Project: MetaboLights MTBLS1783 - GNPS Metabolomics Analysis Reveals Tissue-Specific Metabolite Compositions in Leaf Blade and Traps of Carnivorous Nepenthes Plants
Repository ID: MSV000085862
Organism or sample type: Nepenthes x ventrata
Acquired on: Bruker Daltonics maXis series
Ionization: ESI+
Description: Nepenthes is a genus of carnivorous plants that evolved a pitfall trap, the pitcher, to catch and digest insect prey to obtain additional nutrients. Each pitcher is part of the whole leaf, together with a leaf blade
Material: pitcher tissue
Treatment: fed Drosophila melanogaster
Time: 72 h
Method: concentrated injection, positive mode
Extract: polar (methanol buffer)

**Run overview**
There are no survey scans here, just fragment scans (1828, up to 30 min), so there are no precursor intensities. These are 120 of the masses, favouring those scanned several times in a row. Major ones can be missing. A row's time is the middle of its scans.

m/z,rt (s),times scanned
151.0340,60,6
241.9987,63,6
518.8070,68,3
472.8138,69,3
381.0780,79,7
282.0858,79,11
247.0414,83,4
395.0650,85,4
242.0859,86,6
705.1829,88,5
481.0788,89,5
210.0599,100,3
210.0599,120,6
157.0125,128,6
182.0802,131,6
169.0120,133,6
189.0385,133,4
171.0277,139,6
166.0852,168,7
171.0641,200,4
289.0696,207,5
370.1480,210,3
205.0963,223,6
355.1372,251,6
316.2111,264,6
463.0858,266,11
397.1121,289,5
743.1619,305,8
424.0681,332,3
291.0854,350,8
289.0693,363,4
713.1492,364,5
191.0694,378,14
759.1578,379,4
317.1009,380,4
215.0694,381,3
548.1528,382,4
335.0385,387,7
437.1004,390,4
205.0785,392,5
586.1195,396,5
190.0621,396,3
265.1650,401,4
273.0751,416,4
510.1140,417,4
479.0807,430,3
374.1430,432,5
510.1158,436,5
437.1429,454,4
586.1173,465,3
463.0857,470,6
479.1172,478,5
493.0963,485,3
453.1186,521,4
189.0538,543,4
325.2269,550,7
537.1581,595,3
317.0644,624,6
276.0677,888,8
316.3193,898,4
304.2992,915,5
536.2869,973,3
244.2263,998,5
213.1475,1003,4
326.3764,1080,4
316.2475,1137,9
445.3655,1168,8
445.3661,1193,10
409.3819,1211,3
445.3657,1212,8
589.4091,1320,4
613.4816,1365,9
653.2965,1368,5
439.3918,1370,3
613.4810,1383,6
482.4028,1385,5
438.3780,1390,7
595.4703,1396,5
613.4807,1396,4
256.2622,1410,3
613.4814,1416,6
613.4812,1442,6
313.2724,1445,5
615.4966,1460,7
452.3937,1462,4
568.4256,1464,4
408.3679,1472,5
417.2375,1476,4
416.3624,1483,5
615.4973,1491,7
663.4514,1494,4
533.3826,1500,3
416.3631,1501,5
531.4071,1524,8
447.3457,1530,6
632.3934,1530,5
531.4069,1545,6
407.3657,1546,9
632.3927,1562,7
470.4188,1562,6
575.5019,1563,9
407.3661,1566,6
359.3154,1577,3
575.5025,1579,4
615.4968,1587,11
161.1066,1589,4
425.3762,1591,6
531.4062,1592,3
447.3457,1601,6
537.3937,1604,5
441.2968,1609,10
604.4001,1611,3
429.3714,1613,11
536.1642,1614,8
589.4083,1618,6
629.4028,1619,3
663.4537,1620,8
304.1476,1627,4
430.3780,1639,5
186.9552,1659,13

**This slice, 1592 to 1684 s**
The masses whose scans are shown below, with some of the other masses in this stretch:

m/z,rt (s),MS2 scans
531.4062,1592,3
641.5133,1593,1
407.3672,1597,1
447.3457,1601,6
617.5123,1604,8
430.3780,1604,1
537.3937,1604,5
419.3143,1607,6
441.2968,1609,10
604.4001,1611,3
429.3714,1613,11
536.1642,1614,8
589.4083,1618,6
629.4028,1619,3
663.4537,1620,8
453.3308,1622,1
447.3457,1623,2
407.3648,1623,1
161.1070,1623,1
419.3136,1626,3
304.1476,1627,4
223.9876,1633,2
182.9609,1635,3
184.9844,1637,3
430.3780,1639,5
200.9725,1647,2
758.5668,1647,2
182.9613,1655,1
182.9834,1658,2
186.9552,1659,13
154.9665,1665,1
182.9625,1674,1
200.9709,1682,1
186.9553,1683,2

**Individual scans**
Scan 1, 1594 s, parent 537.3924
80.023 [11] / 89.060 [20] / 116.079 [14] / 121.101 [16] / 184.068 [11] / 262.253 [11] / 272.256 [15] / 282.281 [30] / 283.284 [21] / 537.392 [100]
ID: Tentative composition C35H53O4+. This scan alone may not settle the call.

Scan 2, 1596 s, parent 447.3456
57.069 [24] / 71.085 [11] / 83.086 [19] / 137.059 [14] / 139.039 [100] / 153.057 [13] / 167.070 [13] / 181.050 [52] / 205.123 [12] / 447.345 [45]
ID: C28H47O4+; most likely C28H46O4 as [M+H]+. No structure assigned. Estimated probability 0.72.
Fragment ions: 447.345: precursor | 205.123: C13H17O2+ | 181.050: C9H9O4+ | 167.070: C9H11O3+ | 139.039: C7H7O3+ | 137.059: C8H9O2+ | 83.086: C6H11+ | 71.085: C5H11+ | 57.069: C4H9+
Possible structures for C28H46O4 [M+H]+ (probability): Cc1c(O)cc2c(c1C(=O)O)OC(C)(CCCC(C)CCCC(C)CCCC(C)C)CC2, p=0.38 | CCc1c2c(c(C)c(C)c1OCCC(=O)O)OC(C)(CCCC(C)CCCC(C)C)CC2, p=0.04 | CC(=O)c1c(O)cc(O)c2c1OC(C)(CCCC(C)CCCC(C)CCCC(C)C)CC2, p=0.04 | CC(=O)c1c(O)cc2c(c1O)CCC(C)(CCCC(C)CCCC(C)CCCC(C)C)O2, p=0.04 | not listed, p=0.50

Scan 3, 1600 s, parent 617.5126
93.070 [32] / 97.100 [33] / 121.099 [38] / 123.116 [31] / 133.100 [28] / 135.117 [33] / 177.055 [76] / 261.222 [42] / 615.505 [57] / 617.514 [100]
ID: Tentative composition C39H69O5+. Estimated probability 0.86.
Fragment ions: 617.514: precursor | 261.222: C18H29O+ | 177.055: C10H9O3+ | 135.117: C10H15+ | 133.100: C10H13+ | 123.116: C9H15+ | 97.100: C7H13+ | 93.070: C7H9+

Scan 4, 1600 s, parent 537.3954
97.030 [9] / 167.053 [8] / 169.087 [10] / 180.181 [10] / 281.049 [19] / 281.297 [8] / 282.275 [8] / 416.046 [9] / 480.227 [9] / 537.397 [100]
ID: Tentative composition C35H53O4+. This scan alone may not settle the call.

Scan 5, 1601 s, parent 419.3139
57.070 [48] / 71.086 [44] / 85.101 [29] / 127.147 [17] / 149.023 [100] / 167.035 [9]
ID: Tentative formulas, best first: C26H43O4+, score 0.84. If C26H43O4+: assigned product ions: 149.023 C8H5O3+, 127.147 C9H19+, 85.101 C6H13+, 71.086 C5H11+, 57.070 C4H9+. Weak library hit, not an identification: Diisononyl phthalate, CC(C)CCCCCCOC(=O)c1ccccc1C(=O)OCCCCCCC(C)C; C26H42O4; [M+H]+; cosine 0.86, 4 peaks. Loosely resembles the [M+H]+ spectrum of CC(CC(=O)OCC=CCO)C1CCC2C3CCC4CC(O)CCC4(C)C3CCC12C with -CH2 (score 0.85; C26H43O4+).

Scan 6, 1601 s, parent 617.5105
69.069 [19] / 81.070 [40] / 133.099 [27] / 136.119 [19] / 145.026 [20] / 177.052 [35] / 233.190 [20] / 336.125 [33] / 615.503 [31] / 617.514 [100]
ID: Tentative composition C39H69O5+.

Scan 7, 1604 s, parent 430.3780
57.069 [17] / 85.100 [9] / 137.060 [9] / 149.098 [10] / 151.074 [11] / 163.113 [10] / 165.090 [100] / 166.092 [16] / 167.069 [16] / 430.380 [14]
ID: Tentative composition C29H49O2+. The selected precursor is its M+1 isotope peak. Estimated probability 0.60.

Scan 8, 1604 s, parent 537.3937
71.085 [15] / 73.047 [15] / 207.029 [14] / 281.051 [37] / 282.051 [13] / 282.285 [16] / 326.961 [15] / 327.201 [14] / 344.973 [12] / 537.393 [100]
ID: Low-mass fragments fit 71.085 C5H11+. Formula: undetermined. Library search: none.

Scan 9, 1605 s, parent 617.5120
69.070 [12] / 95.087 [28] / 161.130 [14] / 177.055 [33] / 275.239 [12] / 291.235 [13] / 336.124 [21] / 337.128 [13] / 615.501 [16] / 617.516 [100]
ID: Tentative composition C39H69O5+.

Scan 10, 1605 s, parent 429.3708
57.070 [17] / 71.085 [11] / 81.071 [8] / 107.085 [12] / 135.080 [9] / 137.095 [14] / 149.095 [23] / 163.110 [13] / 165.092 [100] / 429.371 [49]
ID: C29H49O2+; most likely C29H48O2 as [M+H]+. No structure assigned. Estimated probability 0.70. Likely class: Prenol lipids.
Fragment ions: 429.371: precursor | 165.092: C10H13O2+ | 163.110: C11H15O+ | 149.095: C10H13O+ | 137.095: C9H13O+ | 135.080: C9H11O+ | 107.085: C8H11+ | 81.071: C6H9+ | 71.085: C5H11+ | 57.070: C4H9+

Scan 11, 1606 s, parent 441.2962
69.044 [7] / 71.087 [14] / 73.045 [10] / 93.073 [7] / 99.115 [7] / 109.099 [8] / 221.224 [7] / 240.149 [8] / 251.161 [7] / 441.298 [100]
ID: Tentative composition C28H41O4+. This scan alone may not settle the call.

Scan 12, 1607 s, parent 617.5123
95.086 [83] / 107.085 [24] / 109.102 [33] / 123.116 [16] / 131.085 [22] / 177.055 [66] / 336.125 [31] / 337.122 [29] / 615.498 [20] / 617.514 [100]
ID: Tentative composition C39H69O5+. Estimated probability 0.86.
Fragment ions: 617.514: precursor | 177.055: C10H9O3+ | 131.085: C10H11+ | 123.116: C9H15+ | 109.102: C8H13+ | 107.085: C8H11+ | 95.086: C7H11+

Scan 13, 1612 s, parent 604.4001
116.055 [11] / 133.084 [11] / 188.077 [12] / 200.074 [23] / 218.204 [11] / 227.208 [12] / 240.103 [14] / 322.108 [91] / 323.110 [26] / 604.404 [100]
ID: Formula: undetermined. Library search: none.

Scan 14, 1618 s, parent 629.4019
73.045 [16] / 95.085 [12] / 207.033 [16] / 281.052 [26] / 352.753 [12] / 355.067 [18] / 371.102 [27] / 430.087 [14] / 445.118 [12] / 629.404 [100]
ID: Formula: undetermined. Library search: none.

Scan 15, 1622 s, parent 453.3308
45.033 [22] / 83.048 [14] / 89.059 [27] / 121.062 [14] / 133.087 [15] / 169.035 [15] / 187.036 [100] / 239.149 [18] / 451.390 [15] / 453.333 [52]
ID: Tentative composition C28H46NaO3+. This ion alone may not settle the call. Estimated probability 0.60.
Fragment ions: 453.333: precursor | 187.036: C9H8NaO3+ | 121.062: C6H10NaO+ | 83.048: C5H7O+ | 45.033: C2H5O+

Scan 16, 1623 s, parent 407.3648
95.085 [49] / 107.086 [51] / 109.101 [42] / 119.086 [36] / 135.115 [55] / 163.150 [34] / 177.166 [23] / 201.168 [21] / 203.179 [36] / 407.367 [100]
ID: Low-mass fragments fit 119.086 C9H11+, 109.101 C8H13+, 107.086 C8H11+. Formula: undetermined. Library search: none.

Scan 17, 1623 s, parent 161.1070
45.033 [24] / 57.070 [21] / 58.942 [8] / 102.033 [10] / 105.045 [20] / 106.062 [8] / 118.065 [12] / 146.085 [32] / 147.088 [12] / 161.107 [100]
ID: C10H13N2+; most likely C10H12N2 as [M+H]+. No structure assigned.

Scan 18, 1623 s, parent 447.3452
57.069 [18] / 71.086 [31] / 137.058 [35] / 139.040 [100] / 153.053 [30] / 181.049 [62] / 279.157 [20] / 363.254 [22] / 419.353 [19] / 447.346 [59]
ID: Ion formula C28H47O4+; adduct and structure open. This scan alone may not settle the call. Estimated probability 0.97.
Fragment ions: 447.346: precursor | 419.353: C27H47O3+ | 363.254: C22H35O4+ | 279.157: C16H23O4+ | 181.049: C9H9O4+ | 153.053: C8H9O3+ | 71.086: C5H11+ | 57.069: C4H9+

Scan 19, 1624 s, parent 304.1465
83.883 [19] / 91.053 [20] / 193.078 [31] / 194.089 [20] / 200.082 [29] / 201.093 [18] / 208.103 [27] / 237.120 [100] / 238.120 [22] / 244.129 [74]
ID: Formula: undetermined. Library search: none.

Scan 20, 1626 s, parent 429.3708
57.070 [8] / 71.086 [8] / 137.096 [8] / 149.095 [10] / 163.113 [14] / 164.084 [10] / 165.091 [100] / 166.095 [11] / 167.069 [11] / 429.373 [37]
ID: Tentative composition C29H49O2+. Estimated probability 0.86.
Fragment ions: 429.373: precursor | 165.091: C10H13O2+ | 163.113: C11H15O+ | 149.095: C10H13O+ | 137.096: C9H13O+ | 71.086: C5H11+ | 57.070: C4H9+
Possible structures (probability): CC(C)=CCCC(C)CCCC(C)CCCC1(C)CCc2c(C)c(O)c(C)c(C)c2O1 as [M+H]+, p=0.17 | Cc1c(C)c2c(c(C)c1O)CCC(C)(CCCC(C)CCCC(C)CCCC(C)(C)O)O2 as [M+H-H2O]+, p=0.08 | Tocopherylquinone, CC1=C(C)C(=O)C(CCC(C)(O)CCCC(C)CCCC(C)CCCC(C)C)=C(C)C1=O as [M+H-H2O]+, p=0.06 | Cc1c(O)c(C)c2c(c1CO)OC(C)(CCCC(C)CCCC(C)CCCC(C)C)CC2 as [M+H-H2O]+, p=0.03 | not listed, p=0.66

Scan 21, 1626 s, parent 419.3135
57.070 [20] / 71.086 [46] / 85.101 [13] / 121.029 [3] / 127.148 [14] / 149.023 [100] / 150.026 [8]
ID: C26H42O4, [M+H]+: Diisononyl phthalate or an isomer (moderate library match). CC(C)CCCCCCOC(=O)c1ccccc1C(=O)OCCCCCCC(C)C Could also be Maxacalcitol (C=C1C(=CC=C2CCCC3(C)C2CCC3C(C)OCCC(C)(C)O)CC(O)CC1O).
Fragment ions: 149.023: C8H5O3+ | 121.029: C7H5O2+ | 85.101: C6H13+ | 71.086: C5H11+ | 57.070: C4H9+

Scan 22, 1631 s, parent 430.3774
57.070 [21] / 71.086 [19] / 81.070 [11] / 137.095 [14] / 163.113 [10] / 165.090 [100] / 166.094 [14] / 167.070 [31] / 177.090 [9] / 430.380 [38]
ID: Tentative composition C29H49O2+. The selected precursor is its M+1 isotope peak. Estimated probability 0.67.

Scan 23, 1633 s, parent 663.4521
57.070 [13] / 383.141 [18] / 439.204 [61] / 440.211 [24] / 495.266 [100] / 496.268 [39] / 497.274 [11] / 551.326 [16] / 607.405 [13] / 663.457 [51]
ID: C42H64O4P+; most likely C42H63O4P as [M+H]+. No structure assigned. Estimated probability 0.82.
Fragment ions: 663.457: precursor | 551.326: C34H48O4P+ | 495.266: C30H40O4P+ | 439.204: C26H32O4P+ | 383.141: C22H24O4P+ | 57.070: C4H9+
Possible structures for C42H63O4P [M+H]+ (probability): Tris(2,4-di-tert-butylphenyl)phosphate, CC(C)(C)c1ccc(OP(=O)(Oc2ccc(C(C)(C)C)cc2C(C)(C)C)Oc2ccc(C(C)(C)C)cc2C(C)(C)C)c(C(C)(C)C)c1, p=0.22 | tris(2,6-ditert-butylphenyl) phosphate, CC(C)(C)c1cccc(C(C)(C)C)c1OP(=O)(Oc1c(C(C)(C)C)cccc1C(C)(C)C)Oc1c(C(C)(C)C)cccc1C(C)(C)C, p=0.05 | tris(2,3-ditert-butylphenyl) phosphate, CC(C)(C)c1cccc(OP(=O)(Oc2cccc(C(C)(C)C)c2C(C)(C)C)Oc2cccc(C(C)(C)C)c2C(C)(C)C)c1C(C)(C)C, p=0.05 | tris(2,5-ditert-butylphenyl) phosphate, CC(C)(C)c1ccc(C(C)(C)C)c(OP(=O)(Oc2cc(C(C)(C)C)ccc2C(C)(C)C)Oc2cc(C(C)(C)C)ccc2C(C)(C)C)c1, p=0.04 | not listed, p=0.64

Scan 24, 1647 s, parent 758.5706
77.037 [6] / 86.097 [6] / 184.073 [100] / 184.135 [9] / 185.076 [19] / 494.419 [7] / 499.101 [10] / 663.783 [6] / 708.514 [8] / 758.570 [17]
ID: phosphatidylcholine; PC 34:2; C42H80NO8P; [M+H]+.
Fragment ions: 758.570: precursor | 494.419: C30H56NO4+ | 184.073: C5H15NO4P+ | 86.097: C5H12N+

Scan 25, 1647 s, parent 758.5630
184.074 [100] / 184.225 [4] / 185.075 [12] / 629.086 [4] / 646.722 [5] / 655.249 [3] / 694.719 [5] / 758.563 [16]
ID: Lipid: PC 34:2 (C42H80NO8P, [M+H]+).

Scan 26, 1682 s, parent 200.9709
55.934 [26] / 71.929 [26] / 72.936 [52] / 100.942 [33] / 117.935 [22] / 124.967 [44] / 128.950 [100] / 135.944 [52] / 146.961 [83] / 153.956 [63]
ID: Reads as inorganic or metal-containing ion. Estimated probability 0.80.

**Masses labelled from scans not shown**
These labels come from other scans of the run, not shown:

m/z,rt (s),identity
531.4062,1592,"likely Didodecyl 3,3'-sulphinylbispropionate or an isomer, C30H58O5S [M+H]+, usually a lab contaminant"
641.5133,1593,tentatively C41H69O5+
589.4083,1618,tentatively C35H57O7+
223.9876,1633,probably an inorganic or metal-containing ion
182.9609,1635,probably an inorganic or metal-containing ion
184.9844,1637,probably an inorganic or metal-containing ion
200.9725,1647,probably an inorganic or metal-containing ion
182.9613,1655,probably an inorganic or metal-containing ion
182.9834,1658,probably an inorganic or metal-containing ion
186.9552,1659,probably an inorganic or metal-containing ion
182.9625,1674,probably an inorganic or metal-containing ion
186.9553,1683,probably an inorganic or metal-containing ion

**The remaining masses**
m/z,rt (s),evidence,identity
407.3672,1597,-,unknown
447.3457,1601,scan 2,probably C28H46O4 [M+H]+
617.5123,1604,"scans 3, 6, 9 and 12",tentatively C39H69O5+
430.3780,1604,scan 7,perhaps an isotope peak of C29H49O2+
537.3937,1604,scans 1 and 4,tentatively C35H53O4+
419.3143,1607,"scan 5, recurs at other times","unknown (perhaps background, or a peak's tail)"
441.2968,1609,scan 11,tentatively C28H41O4+
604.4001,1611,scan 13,unknown
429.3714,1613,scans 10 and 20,probably C29H48O2 [M+H]+
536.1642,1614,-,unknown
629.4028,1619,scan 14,unknown
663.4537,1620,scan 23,probably C42H63O4P [M+H]+
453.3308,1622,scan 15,tentatively C28H46NaO3+
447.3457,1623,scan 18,probably C28H47O4+
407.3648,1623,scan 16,unknown
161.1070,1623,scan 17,probably C10H12N2 [M+H]+
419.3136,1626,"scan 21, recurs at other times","tentatively Diisononyl phthalate or an isomer, C26H42O4 [M+H]+, usually a lab contaminant (perhaps background, or a peak's tail)"
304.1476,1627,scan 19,unknown
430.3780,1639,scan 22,perhaps an isotope peak of C29H49O2+
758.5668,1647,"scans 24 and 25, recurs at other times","PC 34:2, C42H80NO8P [M+H]+ (perhaps background, or a peak's tail)"
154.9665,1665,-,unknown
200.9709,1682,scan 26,probably an inorganic or metal-containing ion